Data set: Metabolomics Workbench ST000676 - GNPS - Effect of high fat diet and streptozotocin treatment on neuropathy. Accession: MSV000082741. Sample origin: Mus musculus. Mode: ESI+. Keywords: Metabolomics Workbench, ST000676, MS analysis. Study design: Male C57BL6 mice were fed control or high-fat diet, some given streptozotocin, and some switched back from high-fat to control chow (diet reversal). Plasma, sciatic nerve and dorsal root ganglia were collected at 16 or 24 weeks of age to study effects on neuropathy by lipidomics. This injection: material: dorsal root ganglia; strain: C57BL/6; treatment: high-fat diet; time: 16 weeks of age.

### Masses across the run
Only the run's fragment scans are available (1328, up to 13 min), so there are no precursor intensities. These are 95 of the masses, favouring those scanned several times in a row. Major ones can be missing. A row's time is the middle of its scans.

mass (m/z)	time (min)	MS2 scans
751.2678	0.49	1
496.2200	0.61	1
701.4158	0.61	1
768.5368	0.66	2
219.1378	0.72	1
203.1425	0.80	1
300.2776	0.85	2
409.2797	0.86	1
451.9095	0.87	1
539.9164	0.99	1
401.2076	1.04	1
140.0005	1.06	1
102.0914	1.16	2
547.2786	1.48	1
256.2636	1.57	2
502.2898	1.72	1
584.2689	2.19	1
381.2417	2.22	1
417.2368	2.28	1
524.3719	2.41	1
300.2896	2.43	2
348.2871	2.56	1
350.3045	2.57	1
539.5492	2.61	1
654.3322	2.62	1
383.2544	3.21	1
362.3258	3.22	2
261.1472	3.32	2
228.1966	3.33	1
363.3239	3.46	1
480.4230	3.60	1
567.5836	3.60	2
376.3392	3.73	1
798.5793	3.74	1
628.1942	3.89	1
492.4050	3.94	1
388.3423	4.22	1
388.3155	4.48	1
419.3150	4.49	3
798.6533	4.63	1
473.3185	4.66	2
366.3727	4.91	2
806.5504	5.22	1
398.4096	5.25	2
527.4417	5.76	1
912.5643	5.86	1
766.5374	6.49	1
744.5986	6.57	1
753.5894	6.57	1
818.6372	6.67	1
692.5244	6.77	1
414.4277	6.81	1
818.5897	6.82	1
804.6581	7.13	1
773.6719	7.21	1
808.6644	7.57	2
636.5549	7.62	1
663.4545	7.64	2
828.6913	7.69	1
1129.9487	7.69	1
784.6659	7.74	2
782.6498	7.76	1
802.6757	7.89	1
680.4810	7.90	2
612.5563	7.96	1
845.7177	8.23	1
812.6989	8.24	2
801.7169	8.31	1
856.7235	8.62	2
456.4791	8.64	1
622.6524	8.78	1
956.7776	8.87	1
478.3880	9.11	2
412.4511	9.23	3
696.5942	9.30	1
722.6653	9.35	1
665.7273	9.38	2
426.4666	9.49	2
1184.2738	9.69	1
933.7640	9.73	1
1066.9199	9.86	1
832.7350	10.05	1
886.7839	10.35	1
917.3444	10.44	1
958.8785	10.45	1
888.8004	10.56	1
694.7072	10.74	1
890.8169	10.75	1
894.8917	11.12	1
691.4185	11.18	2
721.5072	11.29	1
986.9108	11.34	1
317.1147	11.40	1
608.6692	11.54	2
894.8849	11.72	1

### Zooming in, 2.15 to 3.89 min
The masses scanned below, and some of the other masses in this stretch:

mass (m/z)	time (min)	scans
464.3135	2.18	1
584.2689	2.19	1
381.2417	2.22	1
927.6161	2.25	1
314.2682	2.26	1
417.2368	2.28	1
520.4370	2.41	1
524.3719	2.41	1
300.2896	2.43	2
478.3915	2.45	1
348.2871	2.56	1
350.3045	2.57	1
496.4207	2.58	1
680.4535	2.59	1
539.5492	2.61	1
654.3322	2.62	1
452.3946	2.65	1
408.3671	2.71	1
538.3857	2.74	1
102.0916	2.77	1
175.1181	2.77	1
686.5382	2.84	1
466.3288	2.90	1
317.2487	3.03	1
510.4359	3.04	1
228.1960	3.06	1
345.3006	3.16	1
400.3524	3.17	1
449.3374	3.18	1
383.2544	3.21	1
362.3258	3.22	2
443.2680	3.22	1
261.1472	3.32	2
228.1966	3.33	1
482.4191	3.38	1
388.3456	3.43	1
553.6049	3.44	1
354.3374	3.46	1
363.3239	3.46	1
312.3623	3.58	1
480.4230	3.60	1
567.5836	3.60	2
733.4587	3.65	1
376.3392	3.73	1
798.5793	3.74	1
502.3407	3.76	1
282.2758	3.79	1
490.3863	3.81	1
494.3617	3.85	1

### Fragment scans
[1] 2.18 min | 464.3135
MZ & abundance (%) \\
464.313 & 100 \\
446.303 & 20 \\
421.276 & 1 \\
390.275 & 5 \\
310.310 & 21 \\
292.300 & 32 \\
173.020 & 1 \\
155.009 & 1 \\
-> Fragments: 446.303 C23H45NO5P+, 390.275 C20H41NO4P+, 310.310 C20H40NO+, 292.300 C20H38N+. [M+H]+ of LPE O-18:2, C23H46NO6P. Estimated probability 0.95.

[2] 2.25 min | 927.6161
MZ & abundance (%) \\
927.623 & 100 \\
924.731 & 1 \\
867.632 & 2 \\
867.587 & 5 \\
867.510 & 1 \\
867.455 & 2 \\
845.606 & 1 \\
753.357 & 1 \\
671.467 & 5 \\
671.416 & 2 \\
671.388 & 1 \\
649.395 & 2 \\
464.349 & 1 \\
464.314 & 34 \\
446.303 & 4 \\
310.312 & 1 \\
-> Comes out with scan 1, and the two masses fit one molecule, C23H46NO6P, as [M+H]+ there and [2M+H]+ here. Tentatively the lipid LPE O-18:2 (C23H46NO6P, [2M+H]+). Another ion of the same compound would help confirm this. Estimated probability 0.58.

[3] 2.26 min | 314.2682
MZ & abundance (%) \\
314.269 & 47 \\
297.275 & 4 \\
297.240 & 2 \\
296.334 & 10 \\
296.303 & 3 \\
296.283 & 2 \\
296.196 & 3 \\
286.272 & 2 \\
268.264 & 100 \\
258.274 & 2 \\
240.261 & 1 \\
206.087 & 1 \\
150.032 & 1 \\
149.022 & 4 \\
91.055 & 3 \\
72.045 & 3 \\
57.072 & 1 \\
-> Ion C18H36NO3+, likely [M+H]+ of C18H35NO3; structure open. Estimated probability 0.82.

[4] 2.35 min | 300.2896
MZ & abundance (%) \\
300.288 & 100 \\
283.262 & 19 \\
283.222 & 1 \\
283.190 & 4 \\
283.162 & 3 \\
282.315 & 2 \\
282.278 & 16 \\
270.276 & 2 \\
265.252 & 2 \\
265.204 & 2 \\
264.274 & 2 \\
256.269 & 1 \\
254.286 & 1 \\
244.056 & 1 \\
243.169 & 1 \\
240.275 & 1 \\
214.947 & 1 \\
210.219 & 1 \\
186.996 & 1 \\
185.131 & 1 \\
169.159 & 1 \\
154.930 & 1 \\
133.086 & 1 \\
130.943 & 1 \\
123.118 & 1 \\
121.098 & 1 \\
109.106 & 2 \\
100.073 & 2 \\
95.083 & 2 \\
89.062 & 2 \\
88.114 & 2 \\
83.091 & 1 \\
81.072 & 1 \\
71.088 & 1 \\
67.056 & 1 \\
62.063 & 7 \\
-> Fragments: 283.262 C18H35O2+, 282.278 C18H36NO+, 265.252 C18H33O+, 169.159 C11H21O+, 123.118 C9H15+. Composition C18H38NO2+; not identified further. Estimated probability 1.00.
Ranked candidates for C18H37NO2 [M+H]+:
0.10 Palmitoylethanolamide, CCCCCCCCCCCCCCCC(=O)NCCO
0.90 none of these

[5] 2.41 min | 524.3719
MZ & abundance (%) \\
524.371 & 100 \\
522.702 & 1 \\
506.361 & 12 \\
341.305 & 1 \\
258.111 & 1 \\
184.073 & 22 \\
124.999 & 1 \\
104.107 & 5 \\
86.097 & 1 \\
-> lysophosphatidylcholine; LPC 18:0; C26H54NO7P; [M+H]+.

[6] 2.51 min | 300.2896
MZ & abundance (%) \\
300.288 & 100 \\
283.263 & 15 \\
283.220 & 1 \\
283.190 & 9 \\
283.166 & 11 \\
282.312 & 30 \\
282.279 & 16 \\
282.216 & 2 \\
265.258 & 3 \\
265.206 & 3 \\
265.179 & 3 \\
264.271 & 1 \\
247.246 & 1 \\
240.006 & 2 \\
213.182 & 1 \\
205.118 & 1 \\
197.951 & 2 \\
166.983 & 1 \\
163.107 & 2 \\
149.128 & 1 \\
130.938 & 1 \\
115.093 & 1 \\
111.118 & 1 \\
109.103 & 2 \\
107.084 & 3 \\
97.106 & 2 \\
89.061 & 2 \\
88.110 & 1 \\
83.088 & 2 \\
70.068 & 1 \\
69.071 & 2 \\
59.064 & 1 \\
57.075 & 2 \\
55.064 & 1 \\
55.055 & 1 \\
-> Peaks explained: 283.263 C18H35O2+, 282.279 C18H36NO+. Composition C18H38NO2+; not identified further.

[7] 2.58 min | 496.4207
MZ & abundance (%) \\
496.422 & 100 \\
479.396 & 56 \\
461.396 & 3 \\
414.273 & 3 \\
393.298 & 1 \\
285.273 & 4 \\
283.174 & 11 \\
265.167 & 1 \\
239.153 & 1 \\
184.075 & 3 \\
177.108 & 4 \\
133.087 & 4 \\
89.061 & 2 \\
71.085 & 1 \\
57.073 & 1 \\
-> Ion C26H58NO7+, likely [M+NH4]+ of C26H54O7; structure open. Estimated probability 0.93.

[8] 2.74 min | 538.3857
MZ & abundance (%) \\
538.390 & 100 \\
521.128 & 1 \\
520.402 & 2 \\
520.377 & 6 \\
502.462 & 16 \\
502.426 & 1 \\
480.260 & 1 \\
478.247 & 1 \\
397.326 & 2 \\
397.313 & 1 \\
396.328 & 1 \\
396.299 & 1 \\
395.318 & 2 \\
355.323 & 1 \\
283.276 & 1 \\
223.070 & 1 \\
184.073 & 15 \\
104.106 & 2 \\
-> lysophosphatidylcholine; LPC 19:0; C27H56NO7P; [M+H]+.

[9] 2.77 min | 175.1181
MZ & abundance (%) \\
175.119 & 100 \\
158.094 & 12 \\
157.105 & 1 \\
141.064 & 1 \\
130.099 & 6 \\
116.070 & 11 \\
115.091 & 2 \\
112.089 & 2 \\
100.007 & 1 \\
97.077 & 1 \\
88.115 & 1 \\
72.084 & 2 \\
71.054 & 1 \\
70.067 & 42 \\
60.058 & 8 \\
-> Ion formula probably C6H15N4O2+. This scan alone may not settle the call.

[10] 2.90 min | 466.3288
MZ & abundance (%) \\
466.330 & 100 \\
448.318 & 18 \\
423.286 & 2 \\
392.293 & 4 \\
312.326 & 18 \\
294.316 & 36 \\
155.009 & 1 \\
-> Peaks explained: 312.326 C20H42NO+, 294.316 C20H40N+. Ion C23H49NO6P+, likely [M+H]+ of C23H48NO6P; structure open. Estimated probability 0.98. Class: Glycerophospholipids.

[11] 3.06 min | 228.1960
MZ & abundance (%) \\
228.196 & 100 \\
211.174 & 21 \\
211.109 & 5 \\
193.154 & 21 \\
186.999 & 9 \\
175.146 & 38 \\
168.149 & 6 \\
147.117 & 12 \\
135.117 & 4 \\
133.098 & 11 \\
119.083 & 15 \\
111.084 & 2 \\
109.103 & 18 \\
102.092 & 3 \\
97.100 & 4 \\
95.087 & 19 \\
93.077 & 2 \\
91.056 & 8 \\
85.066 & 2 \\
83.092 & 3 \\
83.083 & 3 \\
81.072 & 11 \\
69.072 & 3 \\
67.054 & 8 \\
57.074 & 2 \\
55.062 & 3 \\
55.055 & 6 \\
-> Composition C13H26NO2+; not identified further. This scan alone may not settle the call. Some main peaks are unassigned, so the spectrum may be mixed.

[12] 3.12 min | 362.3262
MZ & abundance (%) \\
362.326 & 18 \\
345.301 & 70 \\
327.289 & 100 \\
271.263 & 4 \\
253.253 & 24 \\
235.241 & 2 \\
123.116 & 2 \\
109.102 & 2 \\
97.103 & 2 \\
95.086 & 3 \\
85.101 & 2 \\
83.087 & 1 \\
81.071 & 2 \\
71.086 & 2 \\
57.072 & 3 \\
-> Likely the lipid MG 17:0 (C20H40O4, [M+NH4]+). Estimated probability 0.83.

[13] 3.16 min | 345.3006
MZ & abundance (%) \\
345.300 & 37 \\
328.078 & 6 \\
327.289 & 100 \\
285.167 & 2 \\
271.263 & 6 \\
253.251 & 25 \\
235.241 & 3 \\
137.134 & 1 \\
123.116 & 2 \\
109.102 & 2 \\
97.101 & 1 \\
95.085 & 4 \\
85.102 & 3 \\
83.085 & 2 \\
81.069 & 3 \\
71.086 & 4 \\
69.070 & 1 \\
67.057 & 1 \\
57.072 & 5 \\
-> Elutes with scan 12, and together they fit one molecule, C20H40O4, as [M+NH4]+ there and [M+H]+ here. That would make the ion C20H41O4+.

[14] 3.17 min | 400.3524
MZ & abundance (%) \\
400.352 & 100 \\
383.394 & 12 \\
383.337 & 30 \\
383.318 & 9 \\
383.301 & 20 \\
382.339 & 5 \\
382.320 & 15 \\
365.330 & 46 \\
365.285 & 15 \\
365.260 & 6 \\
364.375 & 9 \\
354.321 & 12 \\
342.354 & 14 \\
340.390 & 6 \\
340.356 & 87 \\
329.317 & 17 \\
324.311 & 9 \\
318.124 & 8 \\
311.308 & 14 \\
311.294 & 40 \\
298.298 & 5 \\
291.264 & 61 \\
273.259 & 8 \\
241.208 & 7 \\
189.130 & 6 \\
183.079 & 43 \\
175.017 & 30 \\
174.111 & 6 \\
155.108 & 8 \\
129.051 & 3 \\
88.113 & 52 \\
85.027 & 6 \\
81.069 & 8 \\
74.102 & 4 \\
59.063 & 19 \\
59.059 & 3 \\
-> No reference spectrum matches. Candidate ion formulas, none certain: C22H46N3O3+, score 0.18. Neutral losses: HCl to 364.375. Low-mass fragments fit 88.113 C5H14N+, 81.069 C6H9+.

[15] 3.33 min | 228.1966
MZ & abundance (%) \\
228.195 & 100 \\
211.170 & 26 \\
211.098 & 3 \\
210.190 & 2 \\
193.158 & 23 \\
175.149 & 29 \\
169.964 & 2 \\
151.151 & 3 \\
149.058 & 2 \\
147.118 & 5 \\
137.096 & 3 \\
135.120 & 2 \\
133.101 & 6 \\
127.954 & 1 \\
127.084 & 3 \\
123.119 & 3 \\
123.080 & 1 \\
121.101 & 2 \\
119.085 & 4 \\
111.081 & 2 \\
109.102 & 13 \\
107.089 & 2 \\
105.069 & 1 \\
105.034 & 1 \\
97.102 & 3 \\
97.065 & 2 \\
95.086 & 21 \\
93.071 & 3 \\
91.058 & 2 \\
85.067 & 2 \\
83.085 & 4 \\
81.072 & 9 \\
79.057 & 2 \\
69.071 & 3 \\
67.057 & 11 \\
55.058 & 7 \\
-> Composition C13H26NO2+; not identified further. Estimated probability 1.00. Class: Fatty Acyls.

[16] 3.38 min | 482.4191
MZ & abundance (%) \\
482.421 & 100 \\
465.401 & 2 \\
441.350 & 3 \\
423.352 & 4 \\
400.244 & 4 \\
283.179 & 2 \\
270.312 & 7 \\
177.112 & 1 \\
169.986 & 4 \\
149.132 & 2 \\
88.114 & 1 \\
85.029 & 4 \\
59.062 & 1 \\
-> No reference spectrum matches. No formula scored well. Low-mass fragments fit 149.132 C11H17+, 85.029 C4H5O2+.

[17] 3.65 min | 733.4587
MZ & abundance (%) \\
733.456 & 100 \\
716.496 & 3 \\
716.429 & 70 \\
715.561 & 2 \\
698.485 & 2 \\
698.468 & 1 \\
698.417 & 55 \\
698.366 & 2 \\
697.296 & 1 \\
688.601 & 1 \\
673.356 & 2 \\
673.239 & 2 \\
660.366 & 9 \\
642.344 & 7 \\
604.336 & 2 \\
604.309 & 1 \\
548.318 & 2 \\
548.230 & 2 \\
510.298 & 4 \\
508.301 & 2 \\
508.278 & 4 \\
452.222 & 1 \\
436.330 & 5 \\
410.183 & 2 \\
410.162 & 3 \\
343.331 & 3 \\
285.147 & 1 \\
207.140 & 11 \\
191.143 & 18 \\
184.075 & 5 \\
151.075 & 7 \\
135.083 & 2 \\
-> Ion formula probably C42H61N4O7+. Estimated probability 0.67.

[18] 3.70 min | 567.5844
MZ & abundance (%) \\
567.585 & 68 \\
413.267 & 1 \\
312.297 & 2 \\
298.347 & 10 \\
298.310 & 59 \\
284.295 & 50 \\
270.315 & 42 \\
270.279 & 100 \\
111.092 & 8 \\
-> Possibly a dimer of the ion at 284.295. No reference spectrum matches. Candidate ion formulas, none certain: C36H75N2O2+, score 0.25. Low-mass fragments fit 111.092 C6H11N2+.

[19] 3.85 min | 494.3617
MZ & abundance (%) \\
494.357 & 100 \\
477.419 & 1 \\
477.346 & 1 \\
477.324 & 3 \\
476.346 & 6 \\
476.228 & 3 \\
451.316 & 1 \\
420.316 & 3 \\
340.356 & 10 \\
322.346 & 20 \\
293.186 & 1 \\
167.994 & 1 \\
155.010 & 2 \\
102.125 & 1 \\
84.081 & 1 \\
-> Tentative: LPE O-20:1 (C25H52NO6P, [M+H]+).

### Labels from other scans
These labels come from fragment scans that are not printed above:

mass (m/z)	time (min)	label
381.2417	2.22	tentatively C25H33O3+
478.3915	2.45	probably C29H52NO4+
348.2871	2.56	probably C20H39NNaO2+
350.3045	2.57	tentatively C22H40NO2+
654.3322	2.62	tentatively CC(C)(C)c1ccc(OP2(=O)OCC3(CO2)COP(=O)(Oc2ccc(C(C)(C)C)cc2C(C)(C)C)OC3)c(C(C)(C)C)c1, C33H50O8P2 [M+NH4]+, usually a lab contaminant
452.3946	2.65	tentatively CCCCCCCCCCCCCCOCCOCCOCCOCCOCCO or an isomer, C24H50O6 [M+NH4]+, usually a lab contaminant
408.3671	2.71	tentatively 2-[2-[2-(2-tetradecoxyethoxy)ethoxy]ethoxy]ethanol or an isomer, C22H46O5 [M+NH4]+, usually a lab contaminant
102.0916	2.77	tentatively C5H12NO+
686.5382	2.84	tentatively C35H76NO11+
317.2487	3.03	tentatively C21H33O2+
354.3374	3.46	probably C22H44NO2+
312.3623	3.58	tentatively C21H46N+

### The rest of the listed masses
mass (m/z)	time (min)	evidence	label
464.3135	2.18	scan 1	LPE O-18:2, C23H46NO6P [M+H]+
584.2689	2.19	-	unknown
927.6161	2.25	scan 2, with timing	probably [2M+H]+ of the molecule that gives 464.3135 (LPE O-18:2)
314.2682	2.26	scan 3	probably C18H35NO3 [M+H]+
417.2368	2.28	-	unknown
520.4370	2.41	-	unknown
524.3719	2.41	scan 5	LPC 18:0, C26H54NO7P [M+H]+
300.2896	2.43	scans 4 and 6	C18H38NO2+
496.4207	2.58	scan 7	probably C26H54O7 [M+NH4]+
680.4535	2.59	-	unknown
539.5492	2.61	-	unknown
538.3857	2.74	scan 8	LPC 19:0, C27H56NO7P [M+H]+
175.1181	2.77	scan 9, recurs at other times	tentatively C6H15N4O2+ (perhaps background, or a peak's tail)
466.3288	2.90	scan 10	probably C23H48NO6P [M+H]+
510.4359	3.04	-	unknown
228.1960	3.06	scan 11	probably C13H26NO2+ (the spectrum may be mixed)
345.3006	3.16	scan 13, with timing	probably [M+H]+ of the molecule that gives 362.3258 (likely MG 17:0)
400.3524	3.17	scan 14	unknown
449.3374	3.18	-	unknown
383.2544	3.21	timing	probably [M+K]+ of the molecule that gives 362.3258 (likely MG 17:0)
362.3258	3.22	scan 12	likely MG 17:0, C20H40O4 [M+NH4]+
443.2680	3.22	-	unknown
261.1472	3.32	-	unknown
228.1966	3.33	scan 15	C13H26NO2+
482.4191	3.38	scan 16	unknown
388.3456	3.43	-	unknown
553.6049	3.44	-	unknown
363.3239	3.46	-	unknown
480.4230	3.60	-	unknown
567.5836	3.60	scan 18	unknown
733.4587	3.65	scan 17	tentatively C42H61N4O7+
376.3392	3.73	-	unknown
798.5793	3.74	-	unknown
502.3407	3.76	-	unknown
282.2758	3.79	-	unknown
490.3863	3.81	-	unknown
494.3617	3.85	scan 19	tentatively LPE O-20:1 or an isomer, C25H52NO6P [M+H]+

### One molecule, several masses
- At 2.18 min, 2 masses probably come from one molecule, LPE O-18:2 (C23H46NO6P): 464.3135 [M+H]+ and 927.6161 [2M+H]+.
- At 3.22 min, 3 masses probably come from one molecule, likely MG 17:0 (C20H40O4): 362.3258 [M+NH4]+, 345.3006 [M+H]+ and 383.2544 [M+K]+.